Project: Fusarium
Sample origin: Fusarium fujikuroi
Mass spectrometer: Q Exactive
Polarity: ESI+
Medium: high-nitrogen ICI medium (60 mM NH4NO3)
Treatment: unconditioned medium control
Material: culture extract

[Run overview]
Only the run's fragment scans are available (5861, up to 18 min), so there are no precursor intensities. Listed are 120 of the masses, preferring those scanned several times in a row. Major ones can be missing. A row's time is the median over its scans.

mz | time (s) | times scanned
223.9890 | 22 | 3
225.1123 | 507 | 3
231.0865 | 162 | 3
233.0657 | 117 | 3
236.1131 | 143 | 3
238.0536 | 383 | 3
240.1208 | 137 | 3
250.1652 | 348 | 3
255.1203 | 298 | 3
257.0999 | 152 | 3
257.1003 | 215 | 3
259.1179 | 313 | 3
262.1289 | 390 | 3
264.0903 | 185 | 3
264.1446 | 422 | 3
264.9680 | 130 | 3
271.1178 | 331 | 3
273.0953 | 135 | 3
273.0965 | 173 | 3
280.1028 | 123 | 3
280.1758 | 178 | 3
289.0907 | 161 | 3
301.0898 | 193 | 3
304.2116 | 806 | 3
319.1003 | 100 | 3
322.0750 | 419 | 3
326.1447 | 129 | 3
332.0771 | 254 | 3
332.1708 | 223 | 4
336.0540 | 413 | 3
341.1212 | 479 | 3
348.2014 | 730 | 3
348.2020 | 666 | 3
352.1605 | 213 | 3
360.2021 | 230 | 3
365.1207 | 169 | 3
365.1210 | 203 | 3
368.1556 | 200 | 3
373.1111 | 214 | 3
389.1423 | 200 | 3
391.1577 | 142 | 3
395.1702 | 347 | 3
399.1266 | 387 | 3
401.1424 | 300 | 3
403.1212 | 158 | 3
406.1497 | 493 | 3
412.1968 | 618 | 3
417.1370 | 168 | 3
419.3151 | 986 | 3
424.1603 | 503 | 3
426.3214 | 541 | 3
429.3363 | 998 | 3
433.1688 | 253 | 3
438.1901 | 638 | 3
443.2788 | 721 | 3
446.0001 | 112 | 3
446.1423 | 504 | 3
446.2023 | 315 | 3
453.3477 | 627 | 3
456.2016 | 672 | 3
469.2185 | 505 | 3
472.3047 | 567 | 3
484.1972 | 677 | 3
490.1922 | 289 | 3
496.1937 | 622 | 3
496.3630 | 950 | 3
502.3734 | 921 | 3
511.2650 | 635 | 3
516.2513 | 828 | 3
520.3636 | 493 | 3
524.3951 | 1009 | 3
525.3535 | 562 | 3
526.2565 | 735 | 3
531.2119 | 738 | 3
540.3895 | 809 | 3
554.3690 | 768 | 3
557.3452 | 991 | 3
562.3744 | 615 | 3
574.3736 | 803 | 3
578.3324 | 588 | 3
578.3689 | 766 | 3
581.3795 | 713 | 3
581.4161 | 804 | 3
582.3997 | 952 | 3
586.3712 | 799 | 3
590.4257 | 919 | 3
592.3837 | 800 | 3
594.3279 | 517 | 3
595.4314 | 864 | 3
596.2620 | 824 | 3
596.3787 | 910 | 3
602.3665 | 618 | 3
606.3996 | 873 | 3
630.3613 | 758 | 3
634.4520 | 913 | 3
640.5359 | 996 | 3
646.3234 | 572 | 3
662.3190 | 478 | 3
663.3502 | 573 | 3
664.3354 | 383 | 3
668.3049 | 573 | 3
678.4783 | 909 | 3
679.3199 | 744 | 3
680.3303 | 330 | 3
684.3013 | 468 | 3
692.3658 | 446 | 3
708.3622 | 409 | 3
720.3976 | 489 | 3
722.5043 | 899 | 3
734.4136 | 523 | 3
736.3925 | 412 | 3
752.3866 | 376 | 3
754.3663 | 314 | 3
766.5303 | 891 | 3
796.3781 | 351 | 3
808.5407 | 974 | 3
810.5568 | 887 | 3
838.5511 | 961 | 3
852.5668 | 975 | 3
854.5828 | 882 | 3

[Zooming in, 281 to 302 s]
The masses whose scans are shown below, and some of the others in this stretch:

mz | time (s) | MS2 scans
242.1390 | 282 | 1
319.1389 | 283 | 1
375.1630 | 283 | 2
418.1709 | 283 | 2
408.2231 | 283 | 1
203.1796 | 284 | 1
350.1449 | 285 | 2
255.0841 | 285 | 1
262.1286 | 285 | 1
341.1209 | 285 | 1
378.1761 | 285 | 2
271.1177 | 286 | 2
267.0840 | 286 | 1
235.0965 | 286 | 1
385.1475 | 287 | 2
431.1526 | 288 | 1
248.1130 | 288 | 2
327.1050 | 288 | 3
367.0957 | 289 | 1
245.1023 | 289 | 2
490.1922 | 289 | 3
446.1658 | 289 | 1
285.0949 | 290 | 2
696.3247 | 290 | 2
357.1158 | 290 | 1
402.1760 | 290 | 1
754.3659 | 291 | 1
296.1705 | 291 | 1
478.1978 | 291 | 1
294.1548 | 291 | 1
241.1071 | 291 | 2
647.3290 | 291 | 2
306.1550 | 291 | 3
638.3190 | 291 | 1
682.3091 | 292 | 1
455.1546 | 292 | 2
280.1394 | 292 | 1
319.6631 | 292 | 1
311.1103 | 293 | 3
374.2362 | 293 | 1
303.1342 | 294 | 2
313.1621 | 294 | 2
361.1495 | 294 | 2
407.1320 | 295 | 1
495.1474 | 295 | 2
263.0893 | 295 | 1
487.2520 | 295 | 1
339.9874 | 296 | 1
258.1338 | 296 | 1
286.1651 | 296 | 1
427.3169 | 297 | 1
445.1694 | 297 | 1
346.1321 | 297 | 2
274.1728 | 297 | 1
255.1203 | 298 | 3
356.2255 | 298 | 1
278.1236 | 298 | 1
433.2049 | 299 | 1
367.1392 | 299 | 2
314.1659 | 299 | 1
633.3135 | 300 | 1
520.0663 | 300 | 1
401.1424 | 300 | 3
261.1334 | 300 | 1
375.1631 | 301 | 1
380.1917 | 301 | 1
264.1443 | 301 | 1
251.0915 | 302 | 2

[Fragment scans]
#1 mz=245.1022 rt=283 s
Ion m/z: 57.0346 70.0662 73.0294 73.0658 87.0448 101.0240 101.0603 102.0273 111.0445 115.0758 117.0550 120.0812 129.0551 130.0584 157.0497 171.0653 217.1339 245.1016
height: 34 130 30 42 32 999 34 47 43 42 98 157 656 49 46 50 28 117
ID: Fragments with one fitting formula: 129.0551 C6H9O3+, 120.0812 C8H10N+, 117.0550 C5H9O3+, 101.0240 C4H5O3+. No formula scored well. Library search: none.

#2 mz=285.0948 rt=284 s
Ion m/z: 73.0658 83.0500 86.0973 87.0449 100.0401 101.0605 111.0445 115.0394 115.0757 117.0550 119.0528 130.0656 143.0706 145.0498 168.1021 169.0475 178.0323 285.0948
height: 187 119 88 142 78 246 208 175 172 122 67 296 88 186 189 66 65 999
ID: Fragments with one fitting formula: 130.0656 C9H8N+, 117.0550 C5H9O3+, 115.0757 C6H11O2+, 115.0394 C5H7O3+, 111.0445 C6H7O2+, 101.0605 C5H9O2+, 100.0401 C4H6NO2+, 87.0449 C4H7O2+, 83.0500 C5H7O+. No formula scored well. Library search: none.

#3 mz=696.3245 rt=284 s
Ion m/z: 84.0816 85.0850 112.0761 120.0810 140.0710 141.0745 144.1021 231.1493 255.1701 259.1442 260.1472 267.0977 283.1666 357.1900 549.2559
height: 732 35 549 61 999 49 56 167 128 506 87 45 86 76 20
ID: Fragments with one fitting formula: 140.0710 C7H10NO2+, 120.0810 C8H10N+, 112.0761 C6H10NO+, 84.0816 C5H10N+. No formula scored well. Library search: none.

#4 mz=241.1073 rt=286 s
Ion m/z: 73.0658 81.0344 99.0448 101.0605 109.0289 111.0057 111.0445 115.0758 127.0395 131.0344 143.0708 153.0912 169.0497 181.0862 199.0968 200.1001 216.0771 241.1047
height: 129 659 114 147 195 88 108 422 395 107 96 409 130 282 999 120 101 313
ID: The ion is C12H17O5+. This ion alone may not settle the call.
Peak assignments:
73.0658 C4H9O+
81.0344 C5H5O+
99.0448 C5H7O2+
101.0605 C5H9O2+
109.0289 C6H5O2+
111.0445 C6H7O2+
115.0758 C6H11O2+
127.0395 C6H7O3+
131.0344 C5H7O4+
153.0912 C9H13O2+
169.0497 C8H9O4+
181.0862 C10H13O3+
199.0968 C10H15O4+

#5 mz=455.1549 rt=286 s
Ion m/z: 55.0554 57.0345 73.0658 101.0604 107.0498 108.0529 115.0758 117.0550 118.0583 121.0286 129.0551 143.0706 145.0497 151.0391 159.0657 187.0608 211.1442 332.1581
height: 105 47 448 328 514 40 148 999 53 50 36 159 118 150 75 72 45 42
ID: Fragments with one fitting formula: 117.0550 C5H9O3+, 115.0758 C6H11O2+, 107.0498 C7H7O+, 101.0604 C5H9O2+. No formula scored well. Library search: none.

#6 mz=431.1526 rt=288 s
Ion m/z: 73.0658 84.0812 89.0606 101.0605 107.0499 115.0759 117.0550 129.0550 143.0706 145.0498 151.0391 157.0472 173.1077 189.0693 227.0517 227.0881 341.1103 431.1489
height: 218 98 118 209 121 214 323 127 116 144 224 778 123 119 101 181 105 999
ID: Fragments with one fitting formula: 173.1077 C11H13N2+, 129.0550 C6H9O3+, 117.0550 C5H9O3+, 115.0759 C6H11O2+, 107.0499 C7H7O+, 101.0605 C5H9O2+, 89.0606 C4H9O2+, 84.0812 C5H10N+. Tentative formulas, best first: C15H23N6O9+, score 0.10. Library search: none.

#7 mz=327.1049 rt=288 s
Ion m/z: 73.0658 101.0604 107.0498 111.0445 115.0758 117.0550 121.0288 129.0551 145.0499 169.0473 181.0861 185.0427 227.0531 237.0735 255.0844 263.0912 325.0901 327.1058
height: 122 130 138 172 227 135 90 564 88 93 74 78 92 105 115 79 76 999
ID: [M+Na]+ of C13H20O8; best candidate, uncertain: Pentaerythritol tetraacetate, CC(=O)OCC(COC(C)=O)(COC(C)=O)COC(C)=O.
Peak assignments:
73.0658 C4H9O+
101.0604 C5H9O2+
107.0498 C7H7O+
111.0445 C6H7O2+
115.0758 C6H11O2+
117.0550 C5H9O3+
121.0288 C7H5O2+
129.0551 C6H9O3+
145.0499 C6H9O4+
169.0473 C6H10NaO4+
181.0861 C10H13O3+
185.0427 C6H10NaO5+
227.0531 C8H12NaO6+
237.0735 C10H14NaO5+
255.0844 C10H16NaO6+
327.1058 precursor

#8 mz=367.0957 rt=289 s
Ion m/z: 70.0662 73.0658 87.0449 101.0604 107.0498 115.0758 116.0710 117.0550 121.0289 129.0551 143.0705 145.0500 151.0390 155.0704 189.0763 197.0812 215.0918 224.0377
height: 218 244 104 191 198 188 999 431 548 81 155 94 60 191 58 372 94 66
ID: Tentative formulas, best first: C16H19N2O6S+, score 0.78. Top candidate: [M+H]+ of C16H18N2O6S. If C16H19N2O6S+: assigned ions: 224.0377 C10H10NO3S+, 215.0918 C10H15O5+, 197.0812 C10H13O4+, 189.0763 C8H13O5+, 155.0704 C8H11O3+, 151.0390 C8H7O3+, 145.0500 C6H9O4+, 129.0551 C6H9O3+, 121.0289 C7H5O2+, 117.0550 C5H9O3+, 116.0710 C5H10NO2+, 115.0758 C6H11O2+, 107.0498 C7H7O+, 101.0604 C5H9O2+, 87.0449 C4H7O2+, 73.0658 C4H9O+, 70.0662 C4H8N+. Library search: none.

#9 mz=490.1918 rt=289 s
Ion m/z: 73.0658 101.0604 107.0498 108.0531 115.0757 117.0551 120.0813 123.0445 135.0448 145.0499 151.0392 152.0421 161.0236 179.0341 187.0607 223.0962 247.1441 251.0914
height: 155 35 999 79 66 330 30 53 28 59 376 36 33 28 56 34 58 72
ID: Best ion formula, uncertain: C21H32NO12+.
Peak assignments:
73.0658 C4H9O+
107.0498 C7H7O+
115.0757 C6H11O2+
117.0551 C5H9O3+
123.0445 C7H7O2+
145.0499 C6H9O4+
151.0392 C8H7O3+
187.0607 C8H11O5+
251.0914 C13H15O5+

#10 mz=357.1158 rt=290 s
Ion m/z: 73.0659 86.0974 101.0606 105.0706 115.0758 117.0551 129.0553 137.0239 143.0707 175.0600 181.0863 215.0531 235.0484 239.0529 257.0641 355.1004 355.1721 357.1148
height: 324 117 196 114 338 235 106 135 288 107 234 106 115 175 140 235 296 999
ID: Fragments with one fitting formula: 129.0553 C6H9O3+, 117.0551 C5H9O3+, 115.0758 C6H11O2+, 105.0706 C8H9+, 101.0606 C5H9O2+, 86.0974 C5H12N+. No formula scored well. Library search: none.

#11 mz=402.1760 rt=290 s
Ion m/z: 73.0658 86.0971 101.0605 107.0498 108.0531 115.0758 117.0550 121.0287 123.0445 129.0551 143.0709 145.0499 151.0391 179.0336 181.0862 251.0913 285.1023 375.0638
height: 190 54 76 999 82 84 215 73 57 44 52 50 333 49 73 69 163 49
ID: Tentative formulas, best first: C18H28NO9+, score 0.59. If C18H28NO9+: fragment formulas: 251.0913 C13H15O5+, 181.0862 C10H13O3+, 179.0336 C9H7O4+, 151.0391 C8H7O3+, 145.0499 C6H9O4+, 129.0551 C6H9O3+, 123.0445 C7H7O2+, 121.0287 C7H5O2+, 117.0550 C5H9O3+, 115.0758 C6H11O2+, 107.0498 C7H7O+, 101.0605 C5H9O2+, 73.0658 C4H9O+. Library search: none.

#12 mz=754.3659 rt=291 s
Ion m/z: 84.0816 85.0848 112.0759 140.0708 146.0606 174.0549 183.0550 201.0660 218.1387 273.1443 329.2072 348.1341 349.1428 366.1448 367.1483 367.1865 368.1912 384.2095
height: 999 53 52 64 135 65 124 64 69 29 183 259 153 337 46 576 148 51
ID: Fragments with one fitting formula: 112.0759 C6H10NO+, 84.0816 C5H10N+. No formula scored well. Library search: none.

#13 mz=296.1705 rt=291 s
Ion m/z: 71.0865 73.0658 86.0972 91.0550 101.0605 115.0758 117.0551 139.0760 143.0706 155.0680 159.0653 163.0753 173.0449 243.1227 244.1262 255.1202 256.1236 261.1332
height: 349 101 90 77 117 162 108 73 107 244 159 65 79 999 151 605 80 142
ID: Best ion formula, uncertain: C12H26NO7+.
Peak assignments:
71.0865 C5H11+
73.0658 C4H9O+
86.0972 C5H12N+
91.0550 C7H7+
101.0605 C5H9O2+
115.0758 C6H11O2+
117.0551 C5H9O3+
139.0760 C8H11O2+
159.0653 C7H11O4+
163.0753 C10H11O2+
243.1227 C12H19O5+
261.1332 C12H21O6+

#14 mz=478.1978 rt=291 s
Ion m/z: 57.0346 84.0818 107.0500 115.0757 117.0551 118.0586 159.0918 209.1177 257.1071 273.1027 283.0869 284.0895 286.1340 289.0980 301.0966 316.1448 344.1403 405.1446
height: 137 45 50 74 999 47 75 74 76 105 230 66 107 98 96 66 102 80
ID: Fragments with one fitting formula: 159.0918 C10H11N2+, 117.0551 C5H9O3+, 115.0757 C6H11O2+. No formula scored well. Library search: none.

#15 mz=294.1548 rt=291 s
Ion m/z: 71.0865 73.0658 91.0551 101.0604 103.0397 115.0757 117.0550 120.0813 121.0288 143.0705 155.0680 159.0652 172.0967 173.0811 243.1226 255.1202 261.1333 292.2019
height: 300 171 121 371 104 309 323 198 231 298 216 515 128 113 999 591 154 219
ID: C12H24NO7+; most likely C12H20O7 as [M+NH4]+. No structure assigned. A better scan would help confirm this.
Peak assignments:
71.0865 C5H11+
73.0658 C4H9O+
91.0551 C7H7+
101.0604 C5H9O2+
103.0397 C4H7O3+
115.0757 C6H11O2+
117.0550 C5H9O3+
121.0288 C7H5O2+
159.0652 C7H11O4+
172.0967 C8H14NO3+
173.0811 C8H13O4+

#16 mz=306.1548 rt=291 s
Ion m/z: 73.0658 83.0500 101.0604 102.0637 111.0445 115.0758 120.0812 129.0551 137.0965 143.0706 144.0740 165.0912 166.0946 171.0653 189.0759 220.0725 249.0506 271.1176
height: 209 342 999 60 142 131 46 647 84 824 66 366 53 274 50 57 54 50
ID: Best ion formula, uncertain: C13H24NO7+.
Peak assignments:
73.0658 C4H9O+
83.0500 C5H7O+
101.0604 C5H9O2+
111.0445 C6H7O2+
115.0758 C6H11O2+
129.0551 C6H9O3+
137.0965 C9H13O+
165.0912 C10H13O2+
171.0653 C8H11O4+
189.0759 C8H13O5+
271.1176 C13H19O6+

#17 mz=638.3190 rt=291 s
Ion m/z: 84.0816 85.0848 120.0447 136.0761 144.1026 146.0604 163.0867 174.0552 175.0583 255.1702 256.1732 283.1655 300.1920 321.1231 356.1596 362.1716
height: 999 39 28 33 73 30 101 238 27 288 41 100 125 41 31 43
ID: Fragments with one fitting formula: 144.1026 C7H14NO2+, 84.0816 C5H10N+. No formula scored well. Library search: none.

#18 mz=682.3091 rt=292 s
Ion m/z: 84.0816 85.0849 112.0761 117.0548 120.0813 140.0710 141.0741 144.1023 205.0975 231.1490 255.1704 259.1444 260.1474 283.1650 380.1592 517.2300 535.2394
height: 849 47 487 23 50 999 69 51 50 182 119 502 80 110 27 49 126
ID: Fragments with one fitting formula: 144.1023 C7H14NO2+, 140.0710 C7H10NO2+, 120.0813 C8H10N+, 112.0761 C6H10NO+, 84.0816 C5H10N+. No formula scored well. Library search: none.

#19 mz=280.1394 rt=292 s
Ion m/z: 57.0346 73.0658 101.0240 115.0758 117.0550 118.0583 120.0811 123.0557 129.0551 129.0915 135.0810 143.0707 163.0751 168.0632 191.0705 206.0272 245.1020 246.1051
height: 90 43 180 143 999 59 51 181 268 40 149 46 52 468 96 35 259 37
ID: C11H22NO7+; most likely C11H18O7 as [M+NH4]+. No structure assigned.
Peak assignments:
57.0346 C3H5O+
73.0658 C4H9O+
101.0240 C4H5O3+
115.0758 C6H11O2+
117.0550 C5H9O3+
129.0551 C6H9O3+
129.0915 C7H13O2+
135.0810 C9H11O+
163.0751 C10H11O2+
191.0705 C11H11O3+
245.1020 C11H17O6+

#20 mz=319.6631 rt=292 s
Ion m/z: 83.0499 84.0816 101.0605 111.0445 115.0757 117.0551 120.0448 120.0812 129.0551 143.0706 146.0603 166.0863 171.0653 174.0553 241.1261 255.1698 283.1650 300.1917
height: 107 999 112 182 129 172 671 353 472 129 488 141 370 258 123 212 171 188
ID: Fragments with one fitting formula: 117.0551 C5H9O3+, 115.0757 C6H11O2+, 111.0445 C6H7O2+, 101.0605 C5H9O2+, 84.0816 C5H10N+, 83.0499 C5H7O+. No formula scored well. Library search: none.

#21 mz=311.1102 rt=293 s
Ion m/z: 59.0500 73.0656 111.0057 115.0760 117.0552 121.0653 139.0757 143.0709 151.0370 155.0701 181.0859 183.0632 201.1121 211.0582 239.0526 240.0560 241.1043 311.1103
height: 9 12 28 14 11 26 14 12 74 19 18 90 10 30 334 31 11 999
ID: Fragments with one fitting formula: 121.0653 C8H9O+. Tentative formulas, best first: C13H20NaO7+, score 0.16. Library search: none.

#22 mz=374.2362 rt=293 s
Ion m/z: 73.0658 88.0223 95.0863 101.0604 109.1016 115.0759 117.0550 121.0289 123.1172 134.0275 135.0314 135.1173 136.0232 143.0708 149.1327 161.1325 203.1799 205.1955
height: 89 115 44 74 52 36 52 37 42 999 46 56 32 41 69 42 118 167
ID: Best ion formula, uncertain: C19H36NO4S+.
Peak assignments:
73.0658 C4H9O+
88.0223 C3H6NS+
95.0863 C7H11+
101.0604 C5H9O2+
109.1016 C8H13+
117.0550 C5H9O3+
123.1172 C9H15+
134.0275 C4H8NO2S+
135.1173 C10H15+
149.1327 C11H17+
161.1325 C12H17+
203.1799 C15H23+
205.1955 C15H25+

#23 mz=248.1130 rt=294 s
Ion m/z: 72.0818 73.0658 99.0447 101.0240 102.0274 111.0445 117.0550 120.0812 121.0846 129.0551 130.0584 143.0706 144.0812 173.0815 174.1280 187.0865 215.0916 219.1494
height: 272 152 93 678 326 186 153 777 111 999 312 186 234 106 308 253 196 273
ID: Neutral losses: C2H5NO2 to 173.0815, C6H8O6 to 72.0818. Tentative formulas, best first: C10H18NO6+, score 0.52. Top candidate: [M+H]+ of C10H17NO6. If C10H18NO6+: assigned product ions: 173.0815 C8H13O4+, 129.0551 C6H9O3+, 120.0812 C8H10N+, 117.0550 C5H9O3+, 111.0445 C6H7O2+, 101.0240 C4H5O3+, 99.0447 C5H7O2+, 73.0658 C4H9O+, 72.0818 C4H10N+. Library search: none.

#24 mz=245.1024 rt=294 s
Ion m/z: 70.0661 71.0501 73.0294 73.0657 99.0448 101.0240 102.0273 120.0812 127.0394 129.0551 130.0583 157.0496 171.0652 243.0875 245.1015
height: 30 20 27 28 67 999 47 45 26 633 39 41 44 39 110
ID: Best ion formula, uncertain: C11H17O6+. May be an in-source fragment.
Peak assignments:
99.0448 C5H7O2+
101.0240 C4H5O3+
129.0551 C6H9O3+
157.0496 C7H9O4+
171.0652 C8H11O4+
245.1015 precursor

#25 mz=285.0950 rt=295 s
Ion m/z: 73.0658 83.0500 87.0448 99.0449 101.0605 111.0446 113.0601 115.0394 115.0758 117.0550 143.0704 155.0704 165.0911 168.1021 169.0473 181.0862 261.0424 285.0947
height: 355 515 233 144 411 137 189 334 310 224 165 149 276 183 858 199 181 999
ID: Appears at about the same time as scan 19, and the two masses fit one molecule, C11H18O7, as [M+NH4]+ there and [M+Na]+ here. The ion is then C11H18NaO7+.
Peak assignments:
73.0658 C4H9O+
83.0500 C5H7O+
87.0448 C4H7O2+
99.0449 C5H7O2+
101.0605 C5H9O2+
111.0446 C6H7O2+
113.0601 C6H9O2+
115.0394 C5H7O3+
115.0758 C6H11O2+
117.0550 C5H9O3+
155.0704 C8H11O3+
165.0911 C10H13O2+
169.0473 C6H10NaO4+
181.0862 C10H13O3+
285.0947 precursor

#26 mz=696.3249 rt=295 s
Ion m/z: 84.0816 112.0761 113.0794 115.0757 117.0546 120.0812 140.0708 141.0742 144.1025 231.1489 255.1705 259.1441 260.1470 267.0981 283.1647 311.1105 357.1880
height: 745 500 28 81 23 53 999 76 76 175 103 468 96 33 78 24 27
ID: Fragments with one fitting formula: 144.1025 C7H14NO2+, 120.0812 C8H10N+, 115.0757 C6H11O2+, 112.0761 C6H10NO+, 84.0816 C5H10N+. No formula scored well. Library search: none.

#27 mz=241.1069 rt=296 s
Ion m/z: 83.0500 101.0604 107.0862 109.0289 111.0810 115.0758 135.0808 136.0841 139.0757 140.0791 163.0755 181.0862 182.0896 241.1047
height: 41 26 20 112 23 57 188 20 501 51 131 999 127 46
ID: Best ion formula, uncertain: C12H17O5+.
Peak assignments:
83.0500 C5H7O+
109.0289 C6H5O2+
115.0758 C6H11O2+
135.0808 C9H11O+
139.0757 C8H11O2+
163.0755 C10H11O2+
181.0862 C10H13O3+

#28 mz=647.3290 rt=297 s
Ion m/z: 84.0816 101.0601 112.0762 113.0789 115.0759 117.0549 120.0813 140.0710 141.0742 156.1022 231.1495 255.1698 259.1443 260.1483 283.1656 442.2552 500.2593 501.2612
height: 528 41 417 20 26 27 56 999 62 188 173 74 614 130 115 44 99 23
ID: Fragments with one fitting formula: 156.1022 C8H14NO2+, 140.0710 C7H10NO2+, 120.0813 C8H10N+, 112.0762 C6H10NO+, 84.0816 C5H10N+. No formula scored well. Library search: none.

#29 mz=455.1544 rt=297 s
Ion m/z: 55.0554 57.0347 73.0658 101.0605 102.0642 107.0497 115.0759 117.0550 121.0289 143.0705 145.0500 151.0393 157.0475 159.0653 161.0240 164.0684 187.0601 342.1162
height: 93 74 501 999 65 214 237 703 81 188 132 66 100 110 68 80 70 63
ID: Fragments with one fitting formula: 117.0550 C5H9O3+, 115.0759 C6H11O2+, 107.0497 C7H7O+, 101.0605 C5H9O2+. No formula scored well. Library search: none.

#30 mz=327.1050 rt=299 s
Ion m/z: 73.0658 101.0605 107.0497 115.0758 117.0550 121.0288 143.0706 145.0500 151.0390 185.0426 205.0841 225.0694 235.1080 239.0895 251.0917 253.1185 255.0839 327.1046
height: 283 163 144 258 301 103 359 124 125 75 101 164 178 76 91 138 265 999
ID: Fragments with one fitting formula: 117.0550 C5H9O3+, 115.0758 C6H11O2+, 107.0497 C7H7O+, 101.0605 C5H9O2+. No formula scored well. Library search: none.

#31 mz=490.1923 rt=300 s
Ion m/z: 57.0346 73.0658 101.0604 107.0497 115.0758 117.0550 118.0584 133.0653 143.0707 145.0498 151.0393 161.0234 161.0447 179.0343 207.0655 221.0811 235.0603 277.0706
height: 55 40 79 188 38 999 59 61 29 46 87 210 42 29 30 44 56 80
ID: C21H32NO12+; most likely C21H28O12 as [M+NH4]+. No structure assigned. This ion alone may not settle the call.
Peak assignments:
57.0346 C3H5O+
101.0604 C5H9O2+
107.0497 C7H7O+
117.0550 C5H9O3+
133.0653 C9H9O+
145.0498 C6H9O4+
151.0393 C8H7O3+
161.0234 C9H5O3+
161.0447 C6H9O5+
221.0811 C12H13O4+
235.0603 C12H11O5+

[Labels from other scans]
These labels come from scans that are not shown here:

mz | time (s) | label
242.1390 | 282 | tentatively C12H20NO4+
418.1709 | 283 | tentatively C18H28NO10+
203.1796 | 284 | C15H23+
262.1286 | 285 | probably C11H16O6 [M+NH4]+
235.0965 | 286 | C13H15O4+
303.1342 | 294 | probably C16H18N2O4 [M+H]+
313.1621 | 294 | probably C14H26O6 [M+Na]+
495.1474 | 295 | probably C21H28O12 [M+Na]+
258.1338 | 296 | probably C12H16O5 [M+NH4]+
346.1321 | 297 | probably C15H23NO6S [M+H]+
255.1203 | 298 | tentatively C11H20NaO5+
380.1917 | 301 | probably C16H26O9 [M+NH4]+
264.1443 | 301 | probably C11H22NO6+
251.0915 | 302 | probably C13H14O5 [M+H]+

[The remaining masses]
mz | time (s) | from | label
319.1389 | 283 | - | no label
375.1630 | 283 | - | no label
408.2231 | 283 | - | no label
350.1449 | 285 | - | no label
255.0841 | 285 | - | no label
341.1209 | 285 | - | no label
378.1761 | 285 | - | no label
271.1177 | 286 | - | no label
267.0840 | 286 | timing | probably [M+Na]+ of the molecule that gives 262.1286 (C11H16O6)
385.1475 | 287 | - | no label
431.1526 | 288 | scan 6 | no label
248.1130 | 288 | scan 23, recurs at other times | no label (perhaps background, or a peak's tail)
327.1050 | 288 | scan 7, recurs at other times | tentatively Pentaerythritol tetraacetate, C13H20O8 [M+Na]+ (perhaps background, or a peak's tail)
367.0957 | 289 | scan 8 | no label
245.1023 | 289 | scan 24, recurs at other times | tentatively C11H17O6+ (perhaps background, or a peak's tail)
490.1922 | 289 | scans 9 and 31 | probably C21H28O12 [M+NH4]+
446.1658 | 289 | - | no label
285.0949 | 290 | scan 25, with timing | probably [M+Na]+ of the molecule that gives 280.1394 (C11H18O7)
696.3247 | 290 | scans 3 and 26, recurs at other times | no label (perhaps background, or a peak's tail)
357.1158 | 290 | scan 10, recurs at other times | no label (perhaps background, or a peak's tail)
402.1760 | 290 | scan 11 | no label
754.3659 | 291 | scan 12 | no label
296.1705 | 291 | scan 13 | tentatively C12H26NO7+
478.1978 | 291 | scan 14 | no label
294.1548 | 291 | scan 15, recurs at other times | probably C12H20O7 [M+NH4]+ (perhaps background, or a peak's tail)
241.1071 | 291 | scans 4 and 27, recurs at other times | probably C12H17O5+ (perhaps background, or a peak's tail)
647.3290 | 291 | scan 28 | no label
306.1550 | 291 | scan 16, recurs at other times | tentatively C13H24NO7+ (perhaps background, or a peak's tail)
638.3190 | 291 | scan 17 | no label
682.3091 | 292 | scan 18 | no label
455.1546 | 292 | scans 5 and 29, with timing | probably [M+H-H2O]+ of the molecule that gives 490.1922 (C21H28O12)
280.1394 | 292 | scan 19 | probably C11H18O7 [M+NH4]+
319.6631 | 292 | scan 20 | no label
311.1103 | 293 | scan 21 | no label
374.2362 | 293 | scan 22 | tentatively C19H36NO4S+
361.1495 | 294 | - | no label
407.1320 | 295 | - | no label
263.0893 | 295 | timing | probably [M+Na]+ of the molecule that gives 258.1338 (C12H16O5)
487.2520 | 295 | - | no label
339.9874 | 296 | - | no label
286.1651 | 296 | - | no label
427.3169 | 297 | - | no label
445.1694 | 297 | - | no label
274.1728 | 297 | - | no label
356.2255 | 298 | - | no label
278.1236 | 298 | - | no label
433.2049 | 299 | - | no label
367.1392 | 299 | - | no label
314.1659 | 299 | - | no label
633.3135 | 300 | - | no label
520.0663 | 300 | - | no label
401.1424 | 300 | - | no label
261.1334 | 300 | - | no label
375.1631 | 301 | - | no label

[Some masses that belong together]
- At 285 s, 2 masses probably come from one molecule, C11H16O6: 262.1286 [M+NH4]+ and 267.0840 [M+Na]+.
- At 289 s, 2 masses probably come from one molecule, C21H28O12: 490.1922 [M+NH4]+ and 455.1546 [M+H-H2O]+.
- At 292 s, 2 masses probably come from one molecule, C11H18O7: 280.1394 [M+NH4]+ and 285.0949 [M+Na]+.
- At 296 s, 2 masses probably come from one molecule, C12H16O5: 258.1338 [M+NH4]+ and 263.0893 [M+Na]+.